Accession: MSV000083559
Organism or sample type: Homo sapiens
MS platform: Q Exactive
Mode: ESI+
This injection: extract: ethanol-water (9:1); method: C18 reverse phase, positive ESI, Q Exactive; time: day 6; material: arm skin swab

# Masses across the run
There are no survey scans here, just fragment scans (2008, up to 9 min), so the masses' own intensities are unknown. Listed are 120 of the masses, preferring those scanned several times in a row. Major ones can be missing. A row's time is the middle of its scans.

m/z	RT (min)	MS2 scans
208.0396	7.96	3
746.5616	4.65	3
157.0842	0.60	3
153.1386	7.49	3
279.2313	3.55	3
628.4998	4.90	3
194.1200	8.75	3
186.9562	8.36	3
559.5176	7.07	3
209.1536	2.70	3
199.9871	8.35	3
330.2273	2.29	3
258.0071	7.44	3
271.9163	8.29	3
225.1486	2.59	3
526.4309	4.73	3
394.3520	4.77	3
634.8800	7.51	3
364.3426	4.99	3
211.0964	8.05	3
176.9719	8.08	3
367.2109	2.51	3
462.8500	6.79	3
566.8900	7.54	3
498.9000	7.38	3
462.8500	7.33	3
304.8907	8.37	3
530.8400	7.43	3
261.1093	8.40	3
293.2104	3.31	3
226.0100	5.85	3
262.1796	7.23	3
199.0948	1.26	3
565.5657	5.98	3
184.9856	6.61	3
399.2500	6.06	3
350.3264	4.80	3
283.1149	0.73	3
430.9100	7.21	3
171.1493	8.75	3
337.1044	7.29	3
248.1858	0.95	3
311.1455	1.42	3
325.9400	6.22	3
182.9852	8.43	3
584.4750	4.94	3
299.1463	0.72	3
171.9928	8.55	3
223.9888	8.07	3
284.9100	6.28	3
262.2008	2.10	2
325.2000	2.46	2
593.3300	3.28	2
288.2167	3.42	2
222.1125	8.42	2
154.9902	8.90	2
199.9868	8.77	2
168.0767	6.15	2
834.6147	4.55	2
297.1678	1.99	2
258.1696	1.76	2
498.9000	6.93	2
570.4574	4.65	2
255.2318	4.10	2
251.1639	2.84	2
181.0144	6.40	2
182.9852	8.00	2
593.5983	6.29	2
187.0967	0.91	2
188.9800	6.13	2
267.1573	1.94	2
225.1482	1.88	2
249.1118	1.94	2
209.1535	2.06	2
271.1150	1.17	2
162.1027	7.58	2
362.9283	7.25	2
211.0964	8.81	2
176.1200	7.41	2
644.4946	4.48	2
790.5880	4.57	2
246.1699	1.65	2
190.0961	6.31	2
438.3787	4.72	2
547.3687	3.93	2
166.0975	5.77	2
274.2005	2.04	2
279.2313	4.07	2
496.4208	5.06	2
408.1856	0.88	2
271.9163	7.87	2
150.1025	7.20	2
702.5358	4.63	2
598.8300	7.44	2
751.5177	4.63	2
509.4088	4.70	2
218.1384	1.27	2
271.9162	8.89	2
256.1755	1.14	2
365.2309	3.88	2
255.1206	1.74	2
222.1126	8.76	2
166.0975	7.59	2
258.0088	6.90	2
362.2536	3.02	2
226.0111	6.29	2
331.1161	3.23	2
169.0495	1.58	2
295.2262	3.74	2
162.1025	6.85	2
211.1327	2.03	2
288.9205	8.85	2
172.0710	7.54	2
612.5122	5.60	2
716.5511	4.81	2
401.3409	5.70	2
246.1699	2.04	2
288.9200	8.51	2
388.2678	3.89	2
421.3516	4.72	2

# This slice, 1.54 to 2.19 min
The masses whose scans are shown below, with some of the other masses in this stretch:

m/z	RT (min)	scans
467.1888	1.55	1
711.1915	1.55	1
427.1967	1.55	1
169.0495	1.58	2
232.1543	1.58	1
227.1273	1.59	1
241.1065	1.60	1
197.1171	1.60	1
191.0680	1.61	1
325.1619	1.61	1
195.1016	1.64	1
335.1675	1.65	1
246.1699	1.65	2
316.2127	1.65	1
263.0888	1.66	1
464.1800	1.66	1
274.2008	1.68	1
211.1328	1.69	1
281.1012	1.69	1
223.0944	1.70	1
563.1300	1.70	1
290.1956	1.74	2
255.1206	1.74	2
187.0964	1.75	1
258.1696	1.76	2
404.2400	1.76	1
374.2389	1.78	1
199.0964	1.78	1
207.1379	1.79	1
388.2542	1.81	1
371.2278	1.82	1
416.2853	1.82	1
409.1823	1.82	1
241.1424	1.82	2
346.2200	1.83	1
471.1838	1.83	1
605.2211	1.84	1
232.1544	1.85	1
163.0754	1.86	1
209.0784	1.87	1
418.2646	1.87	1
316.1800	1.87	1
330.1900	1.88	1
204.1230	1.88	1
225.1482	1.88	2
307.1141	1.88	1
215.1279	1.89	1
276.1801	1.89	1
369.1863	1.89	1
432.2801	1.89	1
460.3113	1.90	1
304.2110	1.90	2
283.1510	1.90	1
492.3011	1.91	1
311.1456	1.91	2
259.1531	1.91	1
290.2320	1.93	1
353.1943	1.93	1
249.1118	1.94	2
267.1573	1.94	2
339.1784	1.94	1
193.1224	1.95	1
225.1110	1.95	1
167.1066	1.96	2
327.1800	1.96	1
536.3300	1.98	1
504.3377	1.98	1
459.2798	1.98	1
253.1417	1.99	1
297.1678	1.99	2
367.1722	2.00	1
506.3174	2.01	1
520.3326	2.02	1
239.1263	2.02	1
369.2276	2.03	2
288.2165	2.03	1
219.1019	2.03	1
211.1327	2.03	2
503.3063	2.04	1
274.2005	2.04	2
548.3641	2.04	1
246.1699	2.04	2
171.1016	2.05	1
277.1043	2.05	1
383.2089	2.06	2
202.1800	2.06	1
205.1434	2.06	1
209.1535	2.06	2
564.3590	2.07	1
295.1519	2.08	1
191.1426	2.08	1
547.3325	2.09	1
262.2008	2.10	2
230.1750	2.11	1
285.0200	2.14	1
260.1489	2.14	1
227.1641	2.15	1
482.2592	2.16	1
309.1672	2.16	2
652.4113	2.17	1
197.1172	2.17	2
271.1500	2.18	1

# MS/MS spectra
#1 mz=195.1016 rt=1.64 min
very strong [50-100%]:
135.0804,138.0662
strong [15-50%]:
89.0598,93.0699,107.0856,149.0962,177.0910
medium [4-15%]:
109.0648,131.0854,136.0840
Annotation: Ion C11H15O3+, likely [M+H]+ of C11H14O3; structure open.
Peak assignments: m/z 93.0699 C7H9+; m/z 107.0856 C8H11+; m/z 109.0648 C7H9O+; m/z 131.0854 C10H11+; m/z 135.0804 C9H11O+; m/z 149.0962 C10H13O+; m/z 177.0910 C11H13O2+

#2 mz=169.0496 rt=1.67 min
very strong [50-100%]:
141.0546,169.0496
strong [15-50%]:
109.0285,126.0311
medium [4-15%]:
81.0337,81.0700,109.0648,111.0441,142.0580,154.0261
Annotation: Ion C8H9O4+, likely [M+H]+ of C8H8O4; structure open.
Peak assignments: m/z 81.0337 C5H5O+; m/z 81.0700 C6H9+; m/z 109.0285 C6H5O2+; m/z 111.0441 C6H7O2+; m/z 126.0311 C6H6O3+•; m/z 141.0546 C7H9O3+; m/z 169.0496 C8H9O4+ (precursor)

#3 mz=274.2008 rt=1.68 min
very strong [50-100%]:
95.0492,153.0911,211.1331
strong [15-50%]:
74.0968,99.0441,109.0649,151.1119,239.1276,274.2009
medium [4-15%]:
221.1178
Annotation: The ion is C14H28NO4+. A better scan would help confirm this.
Peak assignments: m/z 95.0492 C6H7O+; m/z 99.0441 C5H7O2+; m/z 109.0649 C7H9O+; m/z 211.1331 C12H19O3+; m/z 274.2009 C14H28NO4+ (precursor)

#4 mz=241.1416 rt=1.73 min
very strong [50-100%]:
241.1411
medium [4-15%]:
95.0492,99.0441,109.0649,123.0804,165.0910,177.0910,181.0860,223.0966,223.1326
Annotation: Candidate ion formulas, none certain: C13H21O4+ 0.72. Top candidate: [M+H]+ of C13H20O4. Under C13H21O4+: fragment formulas: 223.1326 C13H19O3+, 181.0860 C10H13O3+, 177.0910 C11H13O2+, 165.0910 C10H13O2+, 123.0804 C8H11O+, 109.0649 C7H9O+, 99.0441 C5H7O2+, 95.0492 C6H7O+.

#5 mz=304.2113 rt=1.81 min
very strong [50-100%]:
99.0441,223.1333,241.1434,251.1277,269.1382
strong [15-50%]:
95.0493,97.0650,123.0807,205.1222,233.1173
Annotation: Tentative composition C15H30NO5+. This ion alone may not settle the call.
Peak assignments: m/z 95.0493 C6H7O+; m/z 97.0650 C6H9O+; m/z 99.0441 C5H7O2+; m/z 123.0807 C8H11O+; m/z 205.1222 C13H17O2+; m/z 223.1333 C13H19O3+; m/z 241.1434 C13H21O4+

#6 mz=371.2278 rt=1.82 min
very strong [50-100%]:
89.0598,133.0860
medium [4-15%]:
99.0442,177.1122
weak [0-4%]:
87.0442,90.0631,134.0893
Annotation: C16H34O9, seen as [M+H]+; assigned to Octaethylene glycol, OCCOCCOCCOCCOCCOCCOCCOCCO.
Structure candidates for C16H34O9 [M+H]+, most likely first: Octaethylene glycol, OCCOCCOCCOCCOCCOCCOCCOCCO, p=0.92; other, p=0.08
Peak assignments: m/z 89.0598 C4H9O2+; m/z 99.0442 C5H7O2+; m/z 133.0860 C6H13O3+; m/z 177.1122 C8H17O4+

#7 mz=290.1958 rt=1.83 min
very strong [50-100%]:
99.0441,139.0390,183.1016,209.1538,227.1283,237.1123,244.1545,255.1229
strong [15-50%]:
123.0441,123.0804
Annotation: Tentative composition C14H28NO5+. This ion alone may not settle the call.
Peak assignments: m/z 99.0441 C5H7O2+; m/z 123.0441 C7H7O2+; m/z 123.0804 C8H11O+; m/z 139.0390 C7H7O3+; m/z 209.1538 C13H21O2+; m/z 227.1283 C12H19O4+; m/z 244.1545 C12H22NO4+

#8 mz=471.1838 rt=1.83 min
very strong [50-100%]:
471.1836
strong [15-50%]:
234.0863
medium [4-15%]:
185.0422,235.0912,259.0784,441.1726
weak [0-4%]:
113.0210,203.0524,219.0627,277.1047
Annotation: Ion C20H32NaO11+, likely [M+Na]+ of C20H32O11; structure open. Class: Benzene and substituted derivatives.
Structure candidates for C20H32O11 [M+Na]+, most likely first: COc1cc(CCCO)cc(OC)c1OC(CO)COC1OC(CO)C(O)C(O)C1O (in silico), p=0.19; COc1cc(OC(CO)COC2OC(CO)C(O)C(O)C2O)c(OC)cc1CCCO, p=0.13; other, p=0.68
Peak assignments: m/z 113.0210 C3H6NaO3+; m/z 185.0422 C6H10NaO5+; m/z 203.0524 C6H12NaO6+; m/z 219.0627 C10H12NaO4+; m/z 234.0863 C11H15NaO4+•; m/z 259.0784 C9H16NaO7+; m/z 277.1047 C13H18NaO5+; m/z 441.1726 C19H30NaO10+; m/z 471.1836 C20H32NaO11+ (precursor)

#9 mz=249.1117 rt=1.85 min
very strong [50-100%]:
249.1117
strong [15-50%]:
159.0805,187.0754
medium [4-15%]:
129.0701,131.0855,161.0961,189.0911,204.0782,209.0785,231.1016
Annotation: The ion is C14H17O4+.
Peak assignments: m/z 129.0701 C10H9+; m/z 131.0855 C10H11+; m/z 159.0805 C11H11O+; m/z 161.0961 C11H13O+; m/z 187.0754 C12H11O2+; m/z 189.0911 C12H13O2+; m/z 204.0782 C12H12O3+•; m/z 231.1016 C14H15O3+; m/z 249.1117 C14H17O4+ (precursor)

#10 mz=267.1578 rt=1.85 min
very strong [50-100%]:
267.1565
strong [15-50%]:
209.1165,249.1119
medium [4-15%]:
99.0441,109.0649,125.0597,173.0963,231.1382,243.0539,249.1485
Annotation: Neutral losses: H2O to 249.1485, 2 H2O to 231.1382.

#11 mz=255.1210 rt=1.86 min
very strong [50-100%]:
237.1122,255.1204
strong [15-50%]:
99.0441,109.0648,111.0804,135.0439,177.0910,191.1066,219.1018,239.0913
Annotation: Candidate ion formulas, none certain: C13H19O5+ 0.89. Top candidate: [M+H]+ of C13H18O5. Under C13H19O5+: peaks explained: 239.0913 C12H15O5+, 237.1122 C13H17O4+, 219.1018 C13H15O3+, 191.1066 C12H15O2+, 177.0910 C11H13O2+, 135.0439 C8H7O2+, 111.0804 C7H11O+, 109.0648 C7H9O+, 99.0441 C5H7O2+.

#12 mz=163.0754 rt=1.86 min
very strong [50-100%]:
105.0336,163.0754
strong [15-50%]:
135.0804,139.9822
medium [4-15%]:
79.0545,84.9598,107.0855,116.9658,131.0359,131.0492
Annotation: The ion is C10H11O2+. May be an in-source fragment.
Peak assignments: m/z 79.0545 C6H7+; m/z 105.0336 C7H5O+; m/z 107.0855 C8H11+; m/z 131.0492 C9H7O+; m/z 135.0804 C9H11O+; m/z 163.0754 C10H11O2+ (precursor)

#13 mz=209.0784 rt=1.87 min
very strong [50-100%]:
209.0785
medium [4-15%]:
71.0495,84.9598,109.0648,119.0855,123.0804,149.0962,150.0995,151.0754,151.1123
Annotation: Not annotated.

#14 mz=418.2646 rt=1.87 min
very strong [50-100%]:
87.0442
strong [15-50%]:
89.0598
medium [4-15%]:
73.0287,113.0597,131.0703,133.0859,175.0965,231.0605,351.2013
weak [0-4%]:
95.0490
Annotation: Tentatively COC(O)COCCOCCOCCOCCOCCOCCOCCO or a related isomer (C17H36O10, [M+NH4]+).
Structure candidates for C17H36O10 [M+NH4]+, most likely first: COC(O)COCCOCCOCCOCCOCCOCCOCCO, p=0.17; other, p=0.83
Peak assignments: m/z 73.0287 C3H5O2+; m/z 87.0442 C4H7O2+; m/z 89.0598 C4H9O2+; m/z 113.0597 C6H9O2+; m/z 131.0703 C6H11O3+; m/z 133.0859 C6H13O3+; m/z 175.0965 C8H15O4+; m/z 351.2013 C16H31O8+

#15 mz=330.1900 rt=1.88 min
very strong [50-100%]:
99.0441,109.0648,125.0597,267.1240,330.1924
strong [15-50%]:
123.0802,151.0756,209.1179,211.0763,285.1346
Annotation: The ion is C16H28NO6+.
Peak assignments: m/z 99.0441 C5H7O2+; m/z 109.0648 C7H9O+; m/z 123.0802 C8H11O+; m/z 125.0597 C7H9O2+; m/z 151.0756 C9H11O2+; m/z 209.1179 C12H17O3+; m/z 267.1240 C14H19O5+; m/z 285.1346 C14H21O6+; m/z 330.1924 C16H28NO6+ (precursor)

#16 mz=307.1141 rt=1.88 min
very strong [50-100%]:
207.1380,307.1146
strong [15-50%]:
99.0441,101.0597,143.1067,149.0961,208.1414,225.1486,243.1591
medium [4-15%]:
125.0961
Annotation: Unassigned.

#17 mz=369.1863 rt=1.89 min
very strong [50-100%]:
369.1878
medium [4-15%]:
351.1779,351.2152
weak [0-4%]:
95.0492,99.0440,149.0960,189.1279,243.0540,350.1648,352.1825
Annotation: Tentative composition C17H30NaO7+.
Peak assignments: m/z 95.0492 C6H7O+; m/z 99.0440 C5H7O2+; m/z 149.0960 C10H13O+; m/z 189.1279 C13H17O+; m/z 351.1779 C17H28NaO6+; m/z 369.1878 C17H30NaO7+ (precursor)

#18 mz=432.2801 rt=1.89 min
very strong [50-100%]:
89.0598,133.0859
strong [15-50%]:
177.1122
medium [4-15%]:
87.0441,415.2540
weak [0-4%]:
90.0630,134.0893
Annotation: [M+NH4]+ of C18H38O10, probably Nonaethylene glycol, OCCOCCOCCOCCOCCOCCOCCOCCOCCO.
Structure candidates for C18H38O10 [M+NH4]+, most likely first: Nonaethylene glycol, OCCOCCOCCOCCOCCOCCOCCOCCOCCO, p=0.88; other, p=0.12
Peak assignments: m/z 87.0441 C4H7O2+; m/z 89.0598 C4H9O2+; m/z 133.0859 C6H13O3+; m/z 177.1122 C8H17O4+; m/z 415.2540 C18H39O10+

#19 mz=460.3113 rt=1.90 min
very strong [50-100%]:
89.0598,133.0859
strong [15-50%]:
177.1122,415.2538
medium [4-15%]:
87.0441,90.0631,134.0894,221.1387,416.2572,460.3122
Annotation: Tentatively PEG-10EO, CCOCCOCCOCCOCCOCCOCCOCCOCCOCCO (C20H42O10, [M+NH4]+).
Structure candidates for C20H42O10 [M+NH4]+, most likely first: PEG-10EO, CCOCCOCCOCCOCCOCCOCCOCCOCCOCCO, p=0.55; other, p=0.45
Peak assignments: m/z 87.0441 C4H7O2+; m/z 89.0598 C4H9O2+; m/z 133.0859 C6H13O3+; m/z 177.1122 C8H17O4+; m/z 221.1387 C10H21O5+; m/z 415.2538 C18H39O10+; m/z 460.3122 C20H46NO10+ (precursor)

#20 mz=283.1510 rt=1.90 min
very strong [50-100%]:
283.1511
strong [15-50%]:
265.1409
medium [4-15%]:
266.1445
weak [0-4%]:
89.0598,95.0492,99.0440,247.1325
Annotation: Ion C13H24NaO5+, likely [M+Na]+ of C13H24O5; structure open.
Peak assignments: m/z 89.0598 C4H9O2+; m/z 95.0492 C6H7O+; m/z 99.0440 C5H7O2+; m/z 265.1409 C13H22NaO4+; m/z 283.1511 C13H24NaO5+ (precursor)

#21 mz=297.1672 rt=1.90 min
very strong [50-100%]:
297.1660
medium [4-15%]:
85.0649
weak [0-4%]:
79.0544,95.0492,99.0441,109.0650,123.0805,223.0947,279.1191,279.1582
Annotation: Tentative composition C14H26NaO5+.
Peak assignments: m/z 79.0544 C6H7+; m/z 85.0649 C5H9O+; m/z 95.0492 C6H7O+; m/z 99.0441 C5H7O2+; m/z 109.0650 C7H9O+; m/z 123.0805 C8H11O+; m/z 223.0947 C10H16NaO4+; m/z 279.1582 C14H24NaO4+; m/z 297.1660 C14H26NaO5+ (precursor)

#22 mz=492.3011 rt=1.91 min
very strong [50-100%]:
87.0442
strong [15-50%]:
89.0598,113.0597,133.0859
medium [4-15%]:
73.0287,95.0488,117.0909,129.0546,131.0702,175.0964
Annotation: Tentatively OCCOCCOCCOCCOCCOOCCOCCOCCOCCOCCO or a related isomer (C20H42O12, [M+NH4]+). Class: Organooxygen compounds.
Structure candidates for C20H42O12 [M+NH4]+, most likely first: OCCOCCOCCOCCOCCOOCCOCCOCCOCCOCCO, p=0.20; other, p=0.80
Peak assignments: m/z 73.0287 C3H5O2+; m/z 87.0442 C4H7O2+; m/z 89.0598 C4H9O2+; m/z 95.0488 C6H7O+; m/z 113.0597 C6H9O2+; m/z 117.0909 C6H13O2+; m/z 129.0546 C6H9O3+; m/z 131.0702 C6H11O3+; m/z 133.0859 C6H13O3+; m/z 175.0964 C8H15O4+

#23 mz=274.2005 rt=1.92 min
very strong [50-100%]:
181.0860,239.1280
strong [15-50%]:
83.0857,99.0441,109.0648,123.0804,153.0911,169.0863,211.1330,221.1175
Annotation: Tentative composition C14H28NO4+.
Peak assignments: m/z 83.0857 C6H11+; m/z 99.0441 C5H7O2+; m/z 109.0648 C7H9O+; m/z 123.0804 C8H11O+; m/z 211.1330 C12H19O3+

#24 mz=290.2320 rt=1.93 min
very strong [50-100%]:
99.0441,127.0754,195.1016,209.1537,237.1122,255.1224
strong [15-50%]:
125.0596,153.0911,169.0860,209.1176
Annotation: Tentative composition C15H32NO4+.
Peak assignments: m/z 99.0441 C5H7O2+; m/z 125.0596 C7H9O2+; m/z 127.0754 C7H11O2+; m/z 153.0911 C9H13O2+; m/z 209.1537 C13H21O2+

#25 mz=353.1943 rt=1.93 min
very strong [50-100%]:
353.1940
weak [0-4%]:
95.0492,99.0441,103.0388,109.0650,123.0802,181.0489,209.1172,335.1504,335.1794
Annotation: Tentative composition C17H30NaO6+. A better scan would help confirm this.
Peak assignments: m/z 95.0492 C6H7O+; m/z 99.0441 C5H7O2+; m/z 103.0388 C4H7O3+; m/z 109.0650 C7H9O+; m/z 123.0802 C8H11O+; m/z 181.0489 C9H9O4+; m/z 209.1172 C12H17O3+; m/z 353.1940 C17H30NaO6+ (precursor)

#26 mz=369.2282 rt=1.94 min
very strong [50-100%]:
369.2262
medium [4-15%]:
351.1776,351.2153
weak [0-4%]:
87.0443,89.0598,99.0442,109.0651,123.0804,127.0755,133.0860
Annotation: Ion C20H33O6+, likely [M+H]+ of C20H32O6; structure open. A better scan would help confirm this.
Peak assignments: m/z 87.0443 C4H7O2+; m/z 89.0598 C4H9O2+; m/z 99.0442 C5H7O2+; m/z 109.0651 C7H9O+; m/z 123.0804 C8H11O+; m/z 127.0755 C7H11O2+; m/z 133.0860 C6H13O3+; m/z 351.2153 C20H31O5+; m/z 369.2262 C20H33O6+ (precursor)

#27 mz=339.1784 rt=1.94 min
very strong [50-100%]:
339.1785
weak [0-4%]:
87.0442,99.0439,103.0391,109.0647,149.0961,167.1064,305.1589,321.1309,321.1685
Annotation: Tentative composition C18H27O6+. A better scan would help confirm this.
Peak assignments: m/z 87.0442 C4H7O2+; m/z 99.0439 C5H7O2+; m/z 103.0391 C4H7O3+; m/z 109.0647 C7H9O+; m/z 149.0961 C10H13O+; m/z 167.1064 C10H15O2+; m/z 321.1685 C18H25O5+; m/z 339.1785 C18H27O6+ (precursor)

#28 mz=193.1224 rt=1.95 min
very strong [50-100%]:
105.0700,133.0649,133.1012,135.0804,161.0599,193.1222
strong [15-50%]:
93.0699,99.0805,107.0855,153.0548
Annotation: Neutral losses: C2H4O2 to 133.1012. Fragments with one fitting formula: 133.1012 C10H13+, 107.0855 C8H11+, 105.0700 C8H9+, 93.0699 C7H9+.

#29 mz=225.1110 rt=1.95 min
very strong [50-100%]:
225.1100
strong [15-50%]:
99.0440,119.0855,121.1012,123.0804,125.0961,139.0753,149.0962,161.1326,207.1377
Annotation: Fragments with one fitting formula: 121.1012 C9H13+, 119.0855 C9H11+.

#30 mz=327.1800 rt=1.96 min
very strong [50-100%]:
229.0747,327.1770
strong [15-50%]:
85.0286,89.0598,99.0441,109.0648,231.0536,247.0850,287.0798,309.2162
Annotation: Fragments with one fitting formula: 89.0598 C4H9O2+, 85.0286 C4H5O2+.

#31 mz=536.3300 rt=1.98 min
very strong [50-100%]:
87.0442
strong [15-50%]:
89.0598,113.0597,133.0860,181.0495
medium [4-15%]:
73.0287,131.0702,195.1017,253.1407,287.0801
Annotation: Ion C22H50NO13+, likely [M+NH4]+ of C22H46O13; structure open. A better scan would help confirm this.
Peak assignments: m/z 73.0287 C3H5O2+; m/z 87.0442 C4H7O2+; m/z 89.0598 C4H9O2+; m/z 113.0597 C6H9O2+; m/z 131.0702 C6H11O3+; m/z 133.0860 C6H13O3+; m/z 181.0495 C9H9O4+; m/z 195.1017 C11H15O3+

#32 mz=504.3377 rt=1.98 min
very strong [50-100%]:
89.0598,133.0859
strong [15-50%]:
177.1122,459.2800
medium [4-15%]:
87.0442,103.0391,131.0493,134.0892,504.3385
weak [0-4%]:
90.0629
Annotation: Tentatively CCOCCOCCOCCOCCOCCOCCOCCOCCOCCOCCO (C22H46O11, [M+NH4]+).
Structure candidates for C22H46O11 [M+NH4]+, most likely first: CCOCCOCCOCCOCCOCCOCCOCCOCCOCCOCCO, p=0.64; OCCOCCOCCOCCOCCCCOCCOCCOCCOCCOCCO, p=0.03; other, p=0.33
Peak assignments: m/z 87.0442 C4H7O2+; m/z 89.0598 C4H9O2+; m/z 103.0391 C4H7O3+; m/z 131.0493 C9H7O+; m/z 133.0859 C6H13O3+; m/z 177.1122 C8H17O4+; m/z 459.2800 C20H43O11+; m/z 504.3385 C22H50NO11+ (precursor)

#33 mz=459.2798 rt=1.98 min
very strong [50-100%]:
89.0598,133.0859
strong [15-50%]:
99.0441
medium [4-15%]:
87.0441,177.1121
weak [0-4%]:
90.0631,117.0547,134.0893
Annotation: [M+H]+ of C20H42O11, probably decaethylene glycol, OCCOCCOCCOCCOCCOCCOCCOCCOCCOCCO. Class: Organooxygen compounds.
Structure candidates for C20H42O11 [M+H]+, most likely first: decaethylene glycol, OCCOCCOCCOCCOCCOCCOCCOCCOCCOCCO, p=0.77; other, p=0.23
Peak assignments: m/z 87.0441 C4H7O2+; m/z 89.0598 C4H9O2+; m/z 99.0441 C5H7O2+; m/z 133.0859 C6H13O3+; m/z 177.1121 C8H17O4+

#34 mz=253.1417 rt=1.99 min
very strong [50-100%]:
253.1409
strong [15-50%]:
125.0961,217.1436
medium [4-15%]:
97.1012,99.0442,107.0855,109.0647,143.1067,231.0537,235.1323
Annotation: Candidate ion formulas, none certain: C14H21O4+ 0.76. Top candidate: [M+H]+ of C14H20O4. Under C14H21O4+: peaks explained: 235.1323 C14H19O3+, 143.1067 C8H15O2+, 125.0961 C8H13O+, 109.0647 C7H9O+, 107.0855 C8H11+, 99.0442 C5H7O2+, 97.1012 C7H13+. Neutral losses: H2O to 235.1323.

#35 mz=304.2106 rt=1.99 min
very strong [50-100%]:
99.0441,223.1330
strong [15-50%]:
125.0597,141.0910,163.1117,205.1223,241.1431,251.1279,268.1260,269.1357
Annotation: Candidate ion formulas, none certain: C15H30NO5+ 0.26.

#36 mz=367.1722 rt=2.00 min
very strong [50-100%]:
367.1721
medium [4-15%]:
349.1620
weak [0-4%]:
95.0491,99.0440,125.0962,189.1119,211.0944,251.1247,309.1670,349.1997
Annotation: Tentative composition C17H28NaO7+.
Peak assignments: m/z 95.0491 C6H7O+; m/z 99.0440 C5H7O2+; m/z 125.0962 C8H13O+; m/z 189.1119 C9H17O4+; m/z 211.0944 C9H16NaO4+; m/z 251.1247 C12H20NaO4+; m/z 309.1670 C15H26NaO5+; m/z 349.1620 C17H26NaO6+; m/z 367.1721 C17H28NaO7+ (precursor)

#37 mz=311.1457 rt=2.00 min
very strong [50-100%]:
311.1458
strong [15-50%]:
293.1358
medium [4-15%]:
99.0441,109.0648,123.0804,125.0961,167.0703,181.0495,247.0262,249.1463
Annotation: Ion C14H24NaO6+, likely [M+Na]+ of C14H24O6; structure open. A better scan would help confirm this.
Structure candidates for C14H24O6 [M+Na]+, most likely first: 3,10-dihydroxy-4,9-dimethyldodec-6-enedioic acid, CC(CC=CCC(C)C(O)CC(=O)O)C(O)CC(=O)O, p=0.22; other, p=0.78
Peak assignments: m/z 99.0441 C5H7O2+; m/z 109.0648 C7H9O+; m/z 123.0804 C8H11O+; m/z 125.0961 C8H13O+; m/z 167.0703 C9H11O3+; m/z 249.1463 C13H22NaO3+; m/z 293.1358 C14H22NaO5+; m/z 311.1458 C14H24NaO6+ (precursor)

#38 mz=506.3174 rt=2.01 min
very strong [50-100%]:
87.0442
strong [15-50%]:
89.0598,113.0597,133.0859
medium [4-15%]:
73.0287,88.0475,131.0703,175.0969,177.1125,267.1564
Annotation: Tentative composition C21H48NO12+. Class: Organooxygen compounds.
Structure candidates for C21H44O12 [M+NH4]+, most likely first: OCCOCCOCC(COCCOCCO)(COCCOCCO)COCCOCCO, p=0.10; COC(O)COCCOCCOCCOCCOCCOCCOCCOCCOCCO, p=0.05; other, p=0.85
Peak assignments: m/z 73.0287 C3H5O2+; m/z 87.0442 C4H7O2+; m/z 89.0598 C4H9O2+; m/z 113.0597 C6H9O2+; m/z 131.0703 C6H11O3+; m/z 133.0859 C6H13O3+; m/z 175.0969 C8H15O4+; m/z 177.1125 C8H17O4+

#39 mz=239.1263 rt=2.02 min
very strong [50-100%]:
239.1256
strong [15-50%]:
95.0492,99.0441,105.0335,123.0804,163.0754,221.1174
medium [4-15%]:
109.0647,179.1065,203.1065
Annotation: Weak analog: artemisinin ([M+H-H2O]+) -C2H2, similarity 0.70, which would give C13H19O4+. Candidate ion formulas, none certain: C13H19O4+ 0.86. Top candidate: [M+H]+ of C13H18O4. Under C13H19O4+: peaks explained: 221.1174 C13H17O3+, 203.1065 C13H15O2+, 179.1065 C11H15O2+, 163.0754 C10H11O2+, 123.0804 C8H11O+, 109.0647 C7H9O+, 105.0335 C7H5O+, 99.0441 C5H7O2+, 95.0492 C6H7O+. Neutral losses: 2 H2O to 203.1065, C2H4O2 to 179.1065.

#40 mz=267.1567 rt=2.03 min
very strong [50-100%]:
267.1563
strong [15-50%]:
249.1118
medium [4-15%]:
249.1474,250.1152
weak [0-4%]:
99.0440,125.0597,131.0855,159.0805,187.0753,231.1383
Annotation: Tentative composition C13H24NaO4+.

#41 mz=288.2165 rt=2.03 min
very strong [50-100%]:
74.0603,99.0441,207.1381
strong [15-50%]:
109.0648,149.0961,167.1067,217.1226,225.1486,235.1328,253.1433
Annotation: Tentative composition C15H30NO4+. A better scan would help confirm this.
Peak assignments: m/z 99.0441 C5H7O2+; m/z 109.0648 C7H9O+; m/z 149.0961 C10H13O+; m/z 207.1381 C13H19O2+; m/z 225.1486 C13H21O3+

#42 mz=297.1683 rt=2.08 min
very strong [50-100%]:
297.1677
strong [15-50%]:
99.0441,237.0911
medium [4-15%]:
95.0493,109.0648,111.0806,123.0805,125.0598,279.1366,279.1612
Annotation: Tentative composition C16H25O5+. A better scan would help confirm this.
Peak assignments: m/z 95.0493 C6H7O+; m/z 99.0441 C5H7O2+; m/z 109.0648 C7H9O+; m/z 111.0806 C7H11O+; m/z 123.0805 C8H11O+; m/z 125.0598 C7H9O2+; m/z 279.1612 C16H23O4+; m/z 297.1677 C16H25O5+ (precursor)

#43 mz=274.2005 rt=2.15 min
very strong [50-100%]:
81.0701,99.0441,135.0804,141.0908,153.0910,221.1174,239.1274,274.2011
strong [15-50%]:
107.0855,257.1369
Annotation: Tentative composition C14H28NO4+.
Peak assignments: m/z 81.0701 C6H9+; m/z 99.0441 C5H7O2+; m/z 107.0855 C8H11+; m/z 135.0804 C9H11O+; m/z 141.0908 C8H13O2+; m/z 274.2011 C14H28NO4+ (precursor)

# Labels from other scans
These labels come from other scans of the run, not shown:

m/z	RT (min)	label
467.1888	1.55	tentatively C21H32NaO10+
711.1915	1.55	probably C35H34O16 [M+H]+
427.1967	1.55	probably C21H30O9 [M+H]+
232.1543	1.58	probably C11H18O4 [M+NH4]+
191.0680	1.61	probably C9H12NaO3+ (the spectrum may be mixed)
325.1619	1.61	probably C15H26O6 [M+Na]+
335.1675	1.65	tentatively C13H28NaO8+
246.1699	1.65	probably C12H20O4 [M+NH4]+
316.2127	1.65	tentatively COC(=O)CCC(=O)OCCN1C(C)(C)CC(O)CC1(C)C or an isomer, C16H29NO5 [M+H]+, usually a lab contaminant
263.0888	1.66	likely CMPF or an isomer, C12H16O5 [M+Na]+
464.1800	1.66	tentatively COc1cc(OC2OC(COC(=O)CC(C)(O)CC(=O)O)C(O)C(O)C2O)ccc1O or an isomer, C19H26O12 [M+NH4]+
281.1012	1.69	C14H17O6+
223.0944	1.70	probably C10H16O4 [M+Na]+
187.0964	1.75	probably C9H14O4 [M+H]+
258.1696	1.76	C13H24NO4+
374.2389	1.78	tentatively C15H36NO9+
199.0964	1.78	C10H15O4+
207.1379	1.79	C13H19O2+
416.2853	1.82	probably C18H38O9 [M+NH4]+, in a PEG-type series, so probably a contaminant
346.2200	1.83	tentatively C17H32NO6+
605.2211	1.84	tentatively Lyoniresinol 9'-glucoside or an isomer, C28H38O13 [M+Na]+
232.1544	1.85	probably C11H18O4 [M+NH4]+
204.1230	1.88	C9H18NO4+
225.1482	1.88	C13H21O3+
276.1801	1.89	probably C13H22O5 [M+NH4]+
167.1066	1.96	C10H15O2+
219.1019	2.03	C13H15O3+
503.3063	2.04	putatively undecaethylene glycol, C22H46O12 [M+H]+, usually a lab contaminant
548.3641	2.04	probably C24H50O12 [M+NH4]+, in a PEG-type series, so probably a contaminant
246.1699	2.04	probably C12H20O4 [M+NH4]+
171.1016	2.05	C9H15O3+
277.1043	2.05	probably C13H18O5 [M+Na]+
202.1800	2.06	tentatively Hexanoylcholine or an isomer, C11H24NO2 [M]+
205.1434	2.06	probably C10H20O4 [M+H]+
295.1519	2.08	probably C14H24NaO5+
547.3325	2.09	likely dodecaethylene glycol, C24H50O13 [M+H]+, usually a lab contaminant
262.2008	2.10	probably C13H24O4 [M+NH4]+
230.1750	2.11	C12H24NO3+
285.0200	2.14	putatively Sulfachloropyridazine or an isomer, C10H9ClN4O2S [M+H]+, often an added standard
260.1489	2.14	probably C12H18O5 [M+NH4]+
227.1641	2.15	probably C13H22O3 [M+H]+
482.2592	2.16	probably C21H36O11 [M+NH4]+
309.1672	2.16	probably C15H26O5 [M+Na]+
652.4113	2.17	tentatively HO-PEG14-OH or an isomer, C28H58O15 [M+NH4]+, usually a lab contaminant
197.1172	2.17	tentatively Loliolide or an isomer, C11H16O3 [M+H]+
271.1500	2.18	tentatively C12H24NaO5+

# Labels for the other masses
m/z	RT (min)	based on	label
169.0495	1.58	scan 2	probably C8H8O4 [M+H]+
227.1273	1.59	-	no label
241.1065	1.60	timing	probably [M+H]+ of the molecule that gives 263.0888 (likely CMPF or an isomer)
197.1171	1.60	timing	probably [M+H-H2O]+ of the molecule that gives 232.1543 (C11H18O4)
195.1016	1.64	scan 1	probably C11H14O3 [M+H]+
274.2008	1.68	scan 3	probably C14H28NO4+
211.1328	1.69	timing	probably [M+H-H2O]+ of the molecule that gives 246.1699 (C12H20O4)
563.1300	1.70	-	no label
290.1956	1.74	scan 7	tentatively C14H28NO5+
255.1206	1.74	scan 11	no label
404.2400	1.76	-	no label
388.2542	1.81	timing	probably [M+NH4]+ of the molecule that gives 371.2278 (Octaethylene glycol), usually a lab contaminant
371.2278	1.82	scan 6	Octaethylene glycol, C16H34O9 [M+H]+, usually a lab contaminant
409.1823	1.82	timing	probably [M+K]+ of the molecule that gives 371.2278 (Octaethylene glycol), usually a lab contaminant
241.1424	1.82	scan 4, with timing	probably [M+H-H2O]+ of the molecule that gives 276.1801 (C13H22O5)
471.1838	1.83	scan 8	probably C20H32O11 [M+Na]+
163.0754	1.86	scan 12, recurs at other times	C10H11O2+ (perhaps background, or a peak's tail)
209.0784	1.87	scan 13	no label
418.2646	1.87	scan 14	tentatively COC(O)COCCOCCOCCOCCOCCOCCOCCO or an isomer, C17H36O10 [M+NH4]+, usually a lab contaminant
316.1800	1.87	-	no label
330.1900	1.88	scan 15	C16H28NO6+
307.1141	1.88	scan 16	no label
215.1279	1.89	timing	probably [M+H]+ of the molecule that gives 232.1544 (C11H18O4)
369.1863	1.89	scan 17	tentatively C17H30NaO7+
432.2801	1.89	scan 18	likely Nonaethylene glycol, C18H38O10 [M+NH4]+, usually a lab contaminant
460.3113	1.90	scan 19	tentatively PEG-10EO, C20H42O10 [M+NH4]+, usually a lab contaminant
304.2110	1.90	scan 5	tentatively C15H30NO5+
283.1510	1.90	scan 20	probably C13H24O5 [M+Na]+
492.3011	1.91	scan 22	tentatively OCCOCCOCCOCCOCCOOCCOCCOCCOCCOCCO or an isomer, C20H42O12 [M+NH4]+, usually a lab contaminant
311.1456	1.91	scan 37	probably C14H24O6 [M+Na]+
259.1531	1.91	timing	probably [M+H]+ of the molecule that gives 276.1801 (C13H22O5)
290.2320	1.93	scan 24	tentatively C15H32NO4+
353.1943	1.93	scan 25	tentatively C17H30NaO6+
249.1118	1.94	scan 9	C14H17O4+
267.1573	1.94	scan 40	tentatively C13H24NaO4+
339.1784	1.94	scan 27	tentatively C18H27O6+
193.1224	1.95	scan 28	no label
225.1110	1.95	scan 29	no label
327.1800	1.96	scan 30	no label
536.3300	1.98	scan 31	probably C22H46O13 [M+NH4]+
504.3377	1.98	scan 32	tentatively CCOCCOCCOCCOCCOCCOCCOCCOCCOCCOCCO, C22H46O11 [M+NH4]+, usually a lab contaminant
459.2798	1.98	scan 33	likely decaethylene glycol, C20H42O11 [M+H]+, usually a lab contaminant
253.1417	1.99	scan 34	no label
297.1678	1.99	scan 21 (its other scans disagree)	tentatively C14H26NaO5+
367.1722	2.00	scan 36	tentatively C17H28NaO7+
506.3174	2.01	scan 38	tentatively C21H48NO12+
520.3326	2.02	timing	probably [M+NH4]+ of the molecule that gives 503.3063 (putatively undecaethylene glycol), usually a lab contaminant
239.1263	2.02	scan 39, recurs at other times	no label (perhaps background, or a peak's tail)
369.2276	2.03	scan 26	probably C20H32O6 [M+H]+
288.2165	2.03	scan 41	tentatively C15H30NO4+
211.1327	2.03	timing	probably [M+H-H2O]+ of the molecule that gives 246.1699 (C12H20O4)
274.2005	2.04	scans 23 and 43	tentatively C14H28NO4+
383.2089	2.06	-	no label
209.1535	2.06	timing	probably [M+H-2H2O]+ of the molecule that gives 262.2008 (C13H24O4)
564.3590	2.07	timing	probably [M+NH4]+ of the molecule that gives 547.3325 (likely dodecaethylene glycol), usually a lab contaminant
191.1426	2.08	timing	probably [M+H-2H2O]+ of the molecule that gives 227.1641 (C13H22O3)

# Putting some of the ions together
- At 1.58 min, 2 masses probably come from one molecule, C11H18O4: 232.1543 [M+NH4]+ and 197.1171 [M+H-H2O]+.
- At 1.65 min, 2 masses probably come from one molecule, C12H20O4: 246.1699 [M+NH4]+ and 211.1328 [M+H-H2O]+.
- At 1.66 min, 2 masses probably come from one molecule, likely CMPF or an isomer (C12H16O5): 263.0888 [M+Na]+ and 241.1065 [M+H]+.
- At 1.82 min, 3 masses probably come from one molecule, Octaethylene glycol (C16H34O9), usually a lab contaminant: 371.2278 [M+H]+, 388.2542 [M+NH4]+ and 409.1823 [M+K]+.
- At 1.85 min, 2 masses probably come from one molecule, C11H18O4: 232.1544 [M+NH4]+ and 215.1279 [M+H]+.
- At 1.89 min, 3 masses probably come from one molecule, C13H22O5: 276.1801 [M+NH4]+, 259.1531 [M+H]+ and 241.1424 [M+H-H2O]+.
- At 2.04 min, 2 masses probably come from one molecule, putatively undecaethylene glycol (C22H46O12), usually a lab contaminant: 503.3063 [M+H]+ and 520.3326 [M+NH4]+.
- At 2.04 min, 2 masses probably come from one molecule, C12H20O4: 246.1699 [M+NH4]+ and 211.1327 [M+H-H2O]+.
- At 2.09 min, 2 masses probably come from one molecule, likely dodecaethylene glycol (C24H50O13), usually a lab contaminant: 547.3325 [M+H]+ and 564.3590 [M+NH4]+.
- At 2.10 min, 2 masses probably come from one molecule, C13H24O4: 262.2008 [M+NH4]+ and 209.1535 [M+H-2H2O]+.
- At 2.15 min, 2 masses probably come from one molecule, C13H22O3: 227.1641 [M+H]+ and 191.1426 [M+H-2H2O]+.